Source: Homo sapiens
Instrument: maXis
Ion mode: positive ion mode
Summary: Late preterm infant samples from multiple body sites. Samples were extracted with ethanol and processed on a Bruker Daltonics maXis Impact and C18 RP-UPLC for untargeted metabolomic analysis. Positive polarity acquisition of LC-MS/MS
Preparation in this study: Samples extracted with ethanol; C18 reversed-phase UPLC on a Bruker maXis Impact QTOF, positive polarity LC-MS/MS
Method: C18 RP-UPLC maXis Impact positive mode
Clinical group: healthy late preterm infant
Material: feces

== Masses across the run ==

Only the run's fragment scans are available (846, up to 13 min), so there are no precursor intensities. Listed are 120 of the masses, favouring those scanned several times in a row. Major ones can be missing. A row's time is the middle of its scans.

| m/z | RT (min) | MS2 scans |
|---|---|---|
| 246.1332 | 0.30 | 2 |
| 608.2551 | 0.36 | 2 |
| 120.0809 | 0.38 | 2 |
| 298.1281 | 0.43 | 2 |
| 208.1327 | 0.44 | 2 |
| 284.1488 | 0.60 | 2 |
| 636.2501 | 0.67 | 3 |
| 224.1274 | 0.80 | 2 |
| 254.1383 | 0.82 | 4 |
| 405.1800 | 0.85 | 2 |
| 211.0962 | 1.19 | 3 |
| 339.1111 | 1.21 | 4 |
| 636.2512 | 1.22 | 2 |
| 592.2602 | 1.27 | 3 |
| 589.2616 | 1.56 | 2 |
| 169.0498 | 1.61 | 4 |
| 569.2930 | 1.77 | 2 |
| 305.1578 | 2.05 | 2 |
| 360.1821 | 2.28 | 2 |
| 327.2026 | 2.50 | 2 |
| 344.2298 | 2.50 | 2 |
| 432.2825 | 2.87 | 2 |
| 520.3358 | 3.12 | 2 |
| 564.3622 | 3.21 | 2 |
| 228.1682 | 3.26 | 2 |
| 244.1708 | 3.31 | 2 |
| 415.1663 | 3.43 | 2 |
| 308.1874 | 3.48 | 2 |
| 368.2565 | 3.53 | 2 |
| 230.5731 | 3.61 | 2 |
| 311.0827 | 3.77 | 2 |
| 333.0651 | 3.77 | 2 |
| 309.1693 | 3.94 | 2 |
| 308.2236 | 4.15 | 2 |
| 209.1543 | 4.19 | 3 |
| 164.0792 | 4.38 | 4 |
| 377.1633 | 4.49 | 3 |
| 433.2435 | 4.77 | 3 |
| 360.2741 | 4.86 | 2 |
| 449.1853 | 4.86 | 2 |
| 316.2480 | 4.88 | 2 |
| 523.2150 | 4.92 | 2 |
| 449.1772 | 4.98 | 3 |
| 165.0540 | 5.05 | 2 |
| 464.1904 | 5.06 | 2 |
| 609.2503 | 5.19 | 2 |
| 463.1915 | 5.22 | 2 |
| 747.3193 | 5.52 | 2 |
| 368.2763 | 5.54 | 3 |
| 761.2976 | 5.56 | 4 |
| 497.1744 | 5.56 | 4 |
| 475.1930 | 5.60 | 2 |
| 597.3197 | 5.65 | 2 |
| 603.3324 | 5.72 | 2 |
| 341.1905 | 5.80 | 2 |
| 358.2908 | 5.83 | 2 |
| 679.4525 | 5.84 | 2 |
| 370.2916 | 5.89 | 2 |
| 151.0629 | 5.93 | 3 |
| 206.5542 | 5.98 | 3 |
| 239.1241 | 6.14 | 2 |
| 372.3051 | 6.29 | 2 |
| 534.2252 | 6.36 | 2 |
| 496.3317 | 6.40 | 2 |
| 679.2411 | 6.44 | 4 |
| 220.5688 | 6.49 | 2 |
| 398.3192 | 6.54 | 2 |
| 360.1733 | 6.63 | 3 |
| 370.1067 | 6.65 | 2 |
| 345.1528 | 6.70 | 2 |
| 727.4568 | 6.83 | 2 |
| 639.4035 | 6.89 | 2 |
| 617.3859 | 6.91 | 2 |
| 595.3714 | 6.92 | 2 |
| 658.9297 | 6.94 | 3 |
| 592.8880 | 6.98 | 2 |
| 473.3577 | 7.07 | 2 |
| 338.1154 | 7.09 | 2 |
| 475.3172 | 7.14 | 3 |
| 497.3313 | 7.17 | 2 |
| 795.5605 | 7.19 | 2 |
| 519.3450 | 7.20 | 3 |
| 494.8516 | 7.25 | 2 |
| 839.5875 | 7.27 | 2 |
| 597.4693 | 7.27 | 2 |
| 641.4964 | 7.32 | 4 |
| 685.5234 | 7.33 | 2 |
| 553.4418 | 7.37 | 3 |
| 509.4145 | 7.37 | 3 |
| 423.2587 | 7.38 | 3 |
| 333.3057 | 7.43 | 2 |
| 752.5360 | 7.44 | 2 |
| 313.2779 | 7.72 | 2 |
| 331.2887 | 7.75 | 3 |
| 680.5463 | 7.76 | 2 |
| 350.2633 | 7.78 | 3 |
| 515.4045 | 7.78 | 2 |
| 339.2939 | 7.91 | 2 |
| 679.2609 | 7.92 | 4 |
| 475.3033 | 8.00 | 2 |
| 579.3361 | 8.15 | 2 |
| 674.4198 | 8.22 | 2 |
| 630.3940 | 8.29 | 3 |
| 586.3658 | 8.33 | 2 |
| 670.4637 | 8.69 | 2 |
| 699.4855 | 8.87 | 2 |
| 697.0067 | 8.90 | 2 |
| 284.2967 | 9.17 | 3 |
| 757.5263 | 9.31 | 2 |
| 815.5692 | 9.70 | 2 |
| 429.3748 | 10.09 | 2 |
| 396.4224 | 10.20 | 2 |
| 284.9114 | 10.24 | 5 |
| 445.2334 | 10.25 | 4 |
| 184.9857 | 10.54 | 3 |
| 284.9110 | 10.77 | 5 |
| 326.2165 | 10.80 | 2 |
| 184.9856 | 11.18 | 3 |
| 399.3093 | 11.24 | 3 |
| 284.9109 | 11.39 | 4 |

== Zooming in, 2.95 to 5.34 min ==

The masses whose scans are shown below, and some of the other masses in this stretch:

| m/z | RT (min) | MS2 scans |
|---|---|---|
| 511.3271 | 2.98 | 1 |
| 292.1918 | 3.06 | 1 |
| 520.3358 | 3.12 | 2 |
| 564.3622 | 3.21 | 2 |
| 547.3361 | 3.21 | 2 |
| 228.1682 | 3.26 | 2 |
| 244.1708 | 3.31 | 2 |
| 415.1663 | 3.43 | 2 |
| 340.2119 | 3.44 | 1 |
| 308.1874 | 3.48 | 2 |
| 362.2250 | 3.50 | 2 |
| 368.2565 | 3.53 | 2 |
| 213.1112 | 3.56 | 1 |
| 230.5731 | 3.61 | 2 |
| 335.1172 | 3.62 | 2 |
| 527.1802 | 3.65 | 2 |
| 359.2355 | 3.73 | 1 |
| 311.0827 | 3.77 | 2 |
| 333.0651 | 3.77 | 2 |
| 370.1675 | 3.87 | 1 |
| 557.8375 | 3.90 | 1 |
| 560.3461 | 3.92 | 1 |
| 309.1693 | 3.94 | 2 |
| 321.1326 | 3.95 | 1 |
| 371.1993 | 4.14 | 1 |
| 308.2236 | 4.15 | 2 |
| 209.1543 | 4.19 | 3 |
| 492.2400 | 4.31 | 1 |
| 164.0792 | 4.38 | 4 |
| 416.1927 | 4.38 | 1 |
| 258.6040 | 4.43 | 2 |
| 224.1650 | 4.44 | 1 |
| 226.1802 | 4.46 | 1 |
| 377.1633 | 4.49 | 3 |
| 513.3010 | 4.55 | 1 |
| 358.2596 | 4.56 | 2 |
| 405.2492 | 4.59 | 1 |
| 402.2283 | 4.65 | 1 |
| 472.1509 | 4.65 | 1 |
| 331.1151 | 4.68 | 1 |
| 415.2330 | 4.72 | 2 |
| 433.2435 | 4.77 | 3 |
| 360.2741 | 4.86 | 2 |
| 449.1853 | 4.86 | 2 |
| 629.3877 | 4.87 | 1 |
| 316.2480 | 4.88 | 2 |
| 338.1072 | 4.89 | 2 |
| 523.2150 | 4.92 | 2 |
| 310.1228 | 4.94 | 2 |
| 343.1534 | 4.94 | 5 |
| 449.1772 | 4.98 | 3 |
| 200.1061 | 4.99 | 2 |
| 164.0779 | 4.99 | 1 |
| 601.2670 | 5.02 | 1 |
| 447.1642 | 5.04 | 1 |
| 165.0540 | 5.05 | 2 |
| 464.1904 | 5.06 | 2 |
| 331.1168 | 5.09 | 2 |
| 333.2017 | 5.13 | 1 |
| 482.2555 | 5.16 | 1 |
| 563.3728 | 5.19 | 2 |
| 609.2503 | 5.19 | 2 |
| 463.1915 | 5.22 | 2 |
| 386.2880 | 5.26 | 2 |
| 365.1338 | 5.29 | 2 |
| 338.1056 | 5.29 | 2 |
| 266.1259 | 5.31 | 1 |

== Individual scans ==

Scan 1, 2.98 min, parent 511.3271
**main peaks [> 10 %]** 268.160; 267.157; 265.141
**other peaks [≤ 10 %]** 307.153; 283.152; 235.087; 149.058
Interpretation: Tentative composition C26H48NaO8+. A better scan would help confirm this.

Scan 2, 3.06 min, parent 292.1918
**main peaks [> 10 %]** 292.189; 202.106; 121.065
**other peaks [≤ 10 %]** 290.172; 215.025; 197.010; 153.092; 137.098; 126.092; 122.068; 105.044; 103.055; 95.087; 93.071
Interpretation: Fragment formulas: 121.065 C8H9O+, 103.055 C8H7+, 93.071 C7H9+. Tentative composition C17H26NO3+.

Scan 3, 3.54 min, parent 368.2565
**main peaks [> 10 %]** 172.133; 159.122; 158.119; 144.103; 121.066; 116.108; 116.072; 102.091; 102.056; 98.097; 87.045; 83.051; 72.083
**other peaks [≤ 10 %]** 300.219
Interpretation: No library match. Candidate ion formulas, none certain: C24H34NO2+, score 0.33; C19H34N3O4+, score 0.10. Small ions: 158.119 C8H16NO2+, 116.072 C5H10NO2+, 102.056 C4H8NO2+, 98.097 C6H12N+, 83.051 C5H7O+.

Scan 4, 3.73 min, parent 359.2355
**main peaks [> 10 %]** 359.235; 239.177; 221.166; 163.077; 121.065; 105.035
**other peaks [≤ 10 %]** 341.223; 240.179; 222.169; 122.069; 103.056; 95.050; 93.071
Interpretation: Assigned ions: 239.177 C13H23N2O2+, 221.166 C13H21N2O+, 163.077 C10H11O2+, 121.065 C8H9O+, 105.035 C7H5O+, 93.071 C7H9+. Tentative composition C21H31N2O3+.

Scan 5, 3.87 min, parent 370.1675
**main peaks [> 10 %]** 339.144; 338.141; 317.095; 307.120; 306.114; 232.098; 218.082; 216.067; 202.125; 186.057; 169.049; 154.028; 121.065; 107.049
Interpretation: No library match. Candidate ion formulas, none certain: C21H24NO5+, score 0.51. If C21H24NO5+: peaks explained: 338.141 C20H20NO4+, 169.049 C8H9O4+, 121.065 C8H9O+. Precursor loses CH4O to 338.141.

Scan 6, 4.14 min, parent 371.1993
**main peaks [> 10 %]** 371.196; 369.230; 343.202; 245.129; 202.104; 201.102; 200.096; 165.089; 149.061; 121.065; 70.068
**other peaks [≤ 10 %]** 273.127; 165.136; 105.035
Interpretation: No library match. No confident formula. Precursor loses CO to 343.202.

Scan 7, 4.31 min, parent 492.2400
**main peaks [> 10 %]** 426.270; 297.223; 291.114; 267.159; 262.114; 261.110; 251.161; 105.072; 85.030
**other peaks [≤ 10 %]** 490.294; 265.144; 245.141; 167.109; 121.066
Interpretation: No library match. No confident formula. Small ions: 85.030 C4H5O2+.

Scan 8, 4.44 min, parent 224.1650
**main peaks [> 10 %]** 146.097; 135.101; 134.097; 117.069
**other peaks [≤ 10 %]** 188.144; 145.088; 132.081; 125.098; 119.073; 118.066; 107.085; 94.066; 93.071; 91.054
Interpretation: Composition C13H22NO2+; not identified further. A better scan would help confirm this.

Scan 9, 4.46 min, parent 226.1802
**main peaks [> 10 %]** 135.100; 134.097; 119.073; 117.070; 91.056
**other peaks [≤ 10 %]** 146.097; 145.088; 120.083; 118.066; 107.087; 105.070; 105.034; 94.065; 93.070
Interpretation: Tentative composition C13H24NO2+. This spectrum alone may not be enough to confirm it. Some main peaks are unassigned, so the spectrum may be mixed.

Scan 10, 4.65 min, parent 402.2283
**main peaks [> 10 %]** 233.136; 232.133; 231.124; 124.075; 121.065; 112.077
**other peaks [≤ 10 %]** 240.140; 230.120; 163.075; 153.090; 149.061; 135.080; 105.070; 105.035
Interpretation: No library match. Candidate ion formulas, none certain: C23H32NO5+, score 0.58; C20H36NO5S+, score 0.09. If C23H32NO5+: fragments: 232.133 C14H18NO2+, 231.124 C11H19O5+, 121.065 C8H9O+.

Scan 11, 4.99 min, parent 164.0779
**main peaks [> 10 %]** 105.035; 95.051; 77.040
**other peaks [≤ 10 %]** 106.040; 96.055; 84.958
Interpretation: Composition C10H11O2+; not identified further. The selected precursor is its M+1 isotope peak.

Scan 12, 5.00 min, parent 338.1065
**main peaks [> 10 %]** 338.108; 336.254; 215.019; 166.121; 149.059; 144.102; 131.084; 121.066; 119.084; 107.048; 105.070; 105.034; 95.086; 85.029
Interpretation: Tentatively Diethylene glycol dibenzoate, O=C(OCCOCCOC(=O)c1ccccc1)c1ccccc1 (C18H18O5, [M+Na]+). The selected precursor is its M+1 isotope peak.

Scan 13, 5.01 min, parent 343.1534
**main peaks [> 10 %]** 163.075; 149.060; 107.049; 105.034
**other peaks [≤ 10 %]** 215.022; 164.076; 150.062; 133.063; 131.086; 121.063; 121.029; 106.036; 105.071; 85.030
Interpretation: Fragment formulas: 163.075 C10H11O2+, 149.060 C9H9O2+, 105.034 C7H5O+. Tentatively Di(propylene glycol) dibenzoate, CC(COCC(C)OC(=O)c1ccccc1)OC(=O)c1ccccc1 (C20H22O5, [M+H]+).
Possible structures for C20H22O5 [M+H]+ (probability): 52% Di(propylene glycol) dibenzoate, CC(COCC(C)OC(=O)c1ccccc1)OC(=O)c1ccccc1; 17% 2-(2-benzoyloxypropoxy)propyl benzoate, CC(COC(=O)c1ccccc1)OCC(C)OC(=O)c1ccccc1; 9% 3-(3-benzoyloxypropoxy)propyl benzoate, O=C(OCCCOCCCOC(=O)c1ccccc1)c1ccccc1; 3% 2-(1-benzoyloxypropan-2-yloxy)propyl benzoate, CC(COC(=O)c1ccccc1)OC(C)COC(=O)c1ccccc1; 19% something else

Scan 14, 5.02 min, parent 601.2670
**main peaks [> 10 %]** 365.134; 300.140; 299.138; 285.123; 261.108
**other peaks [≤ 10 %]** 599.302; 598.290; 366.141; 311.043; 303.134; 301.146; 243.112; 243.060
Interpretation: Peaks explained: 365.134 C17H21N2O7+, 261.108 C10H17N2O6+. Likely formula C33H36N4O7 ([M+H]+, ion C33H37N4O7+). Likely class: Tetrapyrroles and derivatives.

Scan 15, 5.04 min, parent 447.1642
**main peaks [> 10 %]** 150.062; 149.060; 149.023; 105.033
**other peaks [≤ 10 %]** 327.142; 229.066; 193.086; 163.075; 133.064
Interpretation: Fragment formulas: 149.060 C9H9O2+, 149.023 C8H5O3+. Tentative composition C23H27O9+.
Possible structures for C23H26O9 [M+H]+ (probability): 13% O=C(OCCOCCOCCOCCOC(=O)c1ccccc1C(=O)O)c1ccccc1 (in silico); 6% O=C(OCCOCCOC(=O)c1ccccc1C(=O)OCCOCCO)c1ccccc1 (in silico); 81% something else

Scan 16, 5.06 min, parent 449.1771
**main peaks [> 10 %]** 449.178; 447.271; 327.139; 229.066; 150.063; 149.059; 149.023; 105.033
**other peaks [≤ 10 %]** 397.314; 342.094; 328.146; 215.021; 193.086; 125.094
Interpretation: Tentative composition C21H30NaO9+. A better scan would help confirm this.

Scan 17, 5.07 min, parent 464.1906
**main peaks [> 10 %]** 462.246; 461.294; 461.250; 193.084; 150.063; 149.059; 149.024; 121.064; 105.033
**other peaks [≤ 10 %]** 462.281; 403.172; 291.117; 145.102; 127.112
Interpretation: Fragments: 149.059 C9H9O2+, 149.024 C8H5O3+, 121.064 C8H9O+, 105.033 C7H5O+. Likely formula C23H26O9 ([M+NH4]+, ion C23H30NO9+). Likely class: Benzene and substituted derivatives.
Possible structures for C23H26O9 [M+NH4]+ (probability): 8% O=C(OCCOCCOC(=O)c1ccccc1C(=O)OCCOCCO)c1ccccc1 (in silico); 8% O=C(OCCOCCOCCOCCOC(=O)c1ccccc1C(=O)O)c1ccccc1 (in silico); 84% something else

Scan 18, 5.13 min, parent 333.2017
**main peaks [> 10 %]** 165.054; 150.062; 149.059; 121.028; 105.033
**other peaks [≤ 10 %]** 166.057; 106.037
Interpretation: Tentative composition C18H30NaO4+. Another ion of the same compound would help confirm this.

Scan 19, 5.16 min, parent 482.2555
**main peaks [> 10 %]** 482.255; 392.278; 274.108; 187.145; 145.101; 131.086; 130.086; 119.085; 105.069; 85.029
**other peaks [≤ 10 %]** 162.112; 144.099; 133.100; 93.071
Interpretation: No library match. No confident formula. Small ions: 93.071 C7H9+, 85.029 C4H5O2+.

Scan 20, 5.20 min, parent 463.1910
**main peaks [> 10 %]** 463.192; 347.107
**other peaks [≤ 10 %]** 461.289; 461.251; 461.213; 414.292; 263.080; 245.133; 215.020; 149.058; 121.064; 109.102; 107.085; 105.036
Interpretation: Tentative composition C22H32NaO9+. A better scan would help confirm this.

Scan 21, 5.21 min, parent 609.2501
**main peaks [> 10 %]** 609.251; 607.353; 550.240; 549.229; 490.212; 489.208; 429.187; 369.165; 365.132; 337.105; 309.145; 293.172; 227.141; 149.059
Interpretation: Likely formula C28H42O13 ([M+Na]+, ion C28H42NaO13+). A better scan would help confirm this.

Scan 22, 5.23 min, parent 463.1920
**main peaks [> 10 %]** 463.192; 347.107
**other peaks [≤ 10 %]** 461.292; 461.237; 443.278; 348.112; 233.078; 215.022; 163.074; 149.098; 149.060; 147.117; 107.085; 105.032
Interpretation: Tentative composition C22H32NaO9+. A better scan would help confirm this.

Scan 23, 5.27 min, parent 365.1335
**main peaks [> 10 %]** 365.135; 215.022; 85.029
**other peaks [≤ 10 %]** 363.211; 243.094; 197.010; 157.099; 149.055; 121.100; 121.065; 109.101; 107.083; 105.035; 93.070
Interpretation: Tentatively Di(propylene glycol) dibenzoate, CC(COCC(C)OC(=O)c1ccccc1)OC(=O)c1ccccc1 or a related isomer (C20H22O5, [M+Na]+). A better scan would help confirm this.
Possible structures for C20H22O5 [M+Na]+ (probability): 10% Di(propylene glycol) dibenzoate, CC(COCC(C)OC(=O)c1ccccc1)OC(=O)c1ccccc1; 5% 3-(3-benzoyloxypropoxy)propyl benzoate, O=C(OCCCOCCCOC(=O)c1ccccc1)c1ccccc1; 4% 2-(2-benzoyloxypropoxy)propyl benzoate, CC(COC(=O)c1ccccc1)OCC(C)OC(=O)c1ccccc1; 3% [2-(benzoyloxymethyl)-2-(hydroxymethyl)butyl] benzoate, CCC(CO)(COC(=O)c1ccccc1)COC(=O)c1ccccc1; 78% something else

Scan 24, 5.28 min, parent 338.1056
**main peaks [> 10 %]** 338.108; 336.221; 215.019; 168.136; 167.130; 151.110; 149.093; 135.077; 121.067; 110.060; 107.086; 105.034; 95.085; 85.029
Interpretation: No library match. Candidate ion formulas, none certain: C10H21NNaO10+, score 0.12. Small ions: 107.086 C8H11+, 85.029 C4H5O2+.

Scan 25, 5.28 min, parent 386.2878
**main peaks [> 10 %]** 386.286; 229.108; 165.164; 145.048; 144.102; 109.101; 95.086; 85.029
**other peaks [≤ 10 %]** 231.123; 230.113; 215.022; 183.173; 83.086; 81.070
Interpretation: Fragments: 229.108 C11H17O5+, 95.086 C7H11+, 85.029 C4H5O2+. Probably CAR 14:1;O, C21H39NO5, as [M+H]+.

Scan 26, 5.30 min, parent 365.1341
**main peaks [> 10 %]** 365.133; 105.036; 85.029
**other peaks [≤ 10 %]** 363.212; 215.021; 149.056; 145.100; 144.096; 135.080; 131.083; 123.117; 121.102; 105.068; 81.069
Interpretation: Tentatively Di(propylene glycol) dibenzoate, CC(COCC(C)OC(=O)c1ccccc1)OC(=O)c1ccccc1 or a related isomer (C20H22O5, [M+Na]+). A better scan would help confirm this.
Possible structures for C20H22O5 [M+Na]+ (probability): 10% Di(propylene glycol) dibenzoate, CC(COCC(C)OC(=O)c1ccccc1)OC(=O)c1ccccc1; 5% 3-(3-benzoyloxypropoxy)propyl benzoate, O=C(OCCCOCCCOC(=O)c1ccccc1)c1ccccc1; 4% 2-(2-benzoyloxypropoxy)propyl benzoate, CC(COC(=O)c1ccccc1)OCC(C)OC(=O)c1ccccc1; 3% [2-(benzoyloxymethyl)-2-(hydroxymethyl)butyl] benzoate, CCC(CO)(COC(=O)c1ccccc1)COC(=O)c1ccccc1; 78% something else

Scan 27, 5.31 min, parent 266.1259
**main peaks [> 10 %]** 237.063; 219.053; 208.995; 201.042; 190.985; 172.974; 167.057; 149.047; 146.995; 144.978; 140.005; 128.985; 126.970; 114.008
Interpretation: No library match. No confident formula.

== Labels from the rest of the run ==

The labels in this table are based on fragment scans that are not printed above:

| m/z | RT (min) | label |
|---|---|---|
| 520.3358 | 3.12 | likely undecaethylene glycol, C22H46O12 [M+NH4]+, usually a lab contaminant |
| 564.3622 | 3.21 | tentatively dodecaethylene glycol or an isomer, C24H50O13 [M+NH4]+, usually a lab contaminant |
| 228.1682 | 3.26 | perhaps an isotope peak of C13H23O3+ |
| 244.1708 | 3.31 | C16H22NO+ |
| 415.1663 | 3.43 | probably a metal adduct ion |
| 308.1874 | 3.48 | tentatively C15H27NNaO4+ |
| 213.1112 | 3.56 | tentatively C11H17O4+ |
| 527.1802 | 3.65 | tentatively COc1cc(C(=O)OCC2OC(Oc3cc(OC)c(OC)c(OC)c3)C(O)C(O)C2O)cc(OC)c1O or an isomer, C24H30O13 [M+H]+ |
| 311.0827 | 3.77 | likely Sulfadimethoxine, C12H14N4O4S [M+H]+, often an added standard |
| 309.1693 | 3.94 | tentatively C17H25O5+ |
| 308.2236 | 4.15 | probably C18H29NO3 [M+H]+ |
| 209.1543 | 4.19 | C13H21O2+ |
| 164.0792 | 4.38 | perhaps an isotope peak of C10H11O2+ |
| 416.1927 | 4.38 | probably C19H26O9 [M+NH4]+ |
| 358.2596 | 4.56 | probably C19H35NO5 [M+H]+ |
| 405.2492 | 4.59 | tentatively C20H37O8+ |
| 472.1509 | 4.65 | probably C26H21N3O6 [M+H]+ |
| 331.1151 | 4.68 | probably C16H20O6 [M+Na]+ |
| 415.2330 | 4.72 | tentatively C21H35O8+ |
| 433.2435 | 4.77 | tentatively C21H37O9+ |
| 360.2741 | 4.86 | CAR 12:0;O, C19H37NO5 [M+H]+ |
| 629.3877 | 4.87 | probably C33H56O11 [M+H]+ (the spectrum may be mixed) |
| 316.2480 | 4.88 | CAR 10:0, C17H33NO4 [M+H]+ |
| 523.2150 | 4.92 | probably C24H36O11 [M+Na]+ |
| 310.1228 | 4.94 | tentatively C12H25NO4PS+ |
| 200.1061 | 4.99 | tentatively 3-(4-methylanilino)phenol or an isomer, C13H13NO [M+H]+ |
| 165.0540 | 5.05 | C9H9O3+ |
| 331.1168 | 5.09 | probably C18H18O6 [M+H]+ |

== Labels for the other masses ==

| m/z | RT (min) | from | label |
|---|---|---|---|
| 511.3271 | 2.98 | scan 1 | tentatively C26H48NaO8+ |
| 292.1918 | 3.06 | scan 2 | tentatively C17H26NO3+ |
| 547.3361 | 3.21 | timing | probably [M+H]+ of the molecule that gives 564.3622 (tentatively dodecaethylene glycol or an isomer), usually a lab contaminant |
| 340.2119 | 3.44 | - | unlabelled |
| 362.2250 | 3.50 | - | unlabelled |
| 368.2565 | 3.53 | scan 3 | unlabelled |
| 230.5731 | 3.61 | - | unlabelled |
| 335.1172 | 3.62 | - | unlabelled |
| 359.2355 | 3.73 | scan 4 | tentatively C21H31N2O3+ |
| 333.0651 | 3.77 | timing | probably [M+Na]+ of the molecule that gives 311.0827 (likely Sulfadimethoxine), often an added standard |
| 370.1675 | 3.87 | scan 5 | unlabelled |
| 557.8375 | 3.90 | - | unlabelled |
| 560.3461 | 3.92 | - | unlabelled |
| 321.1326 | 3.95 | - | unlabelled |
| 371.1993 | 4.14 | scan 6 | unlabelled |
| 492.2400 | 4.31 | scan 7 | unlabelled |
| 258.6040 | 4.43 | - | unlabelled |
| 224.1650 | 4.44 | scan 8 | probably C13H22NO2+ |
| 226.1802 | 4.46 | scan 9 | tentatively C13H24NO2+ (the spectrum may be mixed) |
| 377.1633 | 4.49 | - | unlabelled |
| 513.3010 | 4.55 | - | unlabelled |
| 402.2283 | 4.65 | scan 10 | unlabelled |
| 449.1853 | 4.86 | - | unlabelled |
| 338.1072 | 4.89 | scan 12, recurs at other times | perhaps an isotope peak of C18H18NaO5+ (perhaps background, or a peak's tail) |
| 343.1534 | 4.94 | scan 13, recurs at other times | tentatively Di(propylene glycol) dibenzoate, C20H22O5 [M+H]+, usually a lab contaminant (perhaps background, or a peak's tail) |
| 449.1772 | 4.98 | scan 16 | tentatively C21H30NaO9+ |
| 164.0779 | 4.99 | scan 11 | perhaps an isotope peak of C10H11O2+ |
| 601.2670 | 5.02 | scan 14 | probably C33H36N4O7 [M+H]+ |
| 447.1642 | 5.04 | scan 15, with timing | probably [M+H]+ of the molecule that gives 464.1904 (C23H26O9) |
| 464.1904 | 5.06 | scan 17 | probably C23H26O9 [M+NH4]+ |
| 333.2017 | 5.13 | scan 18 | tentatively C18H30NaO4+ |
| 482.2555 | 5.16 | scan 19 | unlabelled |
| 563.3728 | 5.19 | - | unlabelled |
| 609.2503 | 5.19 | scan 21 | probably C28H42O13 [M+Na]+ |
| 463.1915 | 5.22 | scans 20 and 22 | tentatively C22H32NaO9+ |
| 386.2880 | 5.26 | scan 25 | likely CAR 14:1;O, C21H39NO5 [M+H]+ |
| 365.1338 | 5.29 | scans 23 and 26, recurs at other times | tentatively Di(propylene glycol) dibenzoate or an isomer, C20H22O5 [M+Na]+, usually a lab contaminant (perhaps background, or a peak's tail) |
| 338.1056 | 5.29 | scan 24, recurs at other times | unlabelled (perhaps background, or a peak's tail) |
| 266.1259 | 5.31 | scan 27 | unlabelled |

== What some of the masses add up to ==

- At 3.21 min, 2 masses probably come from one molecule, tentatively dodecaethylene glycol or an isomer (C24H50O13), usually a lab contaminant: 564.3622 [M+NH4]+ and 547.3361 [M+H]+.
- At 3.77 min, 2 masses probably come from one molecule, likely Sulfadimethoxine (C12H14N4O4S), often an added standard: 311.0827 [M+H]+ and 333.0651 [M+Na]+.
- At 5.06 min, 2 masses probably come from one molecule, C23H26O9: 464.1904 [M+NH4]+ and 447.1642 [M+H]+.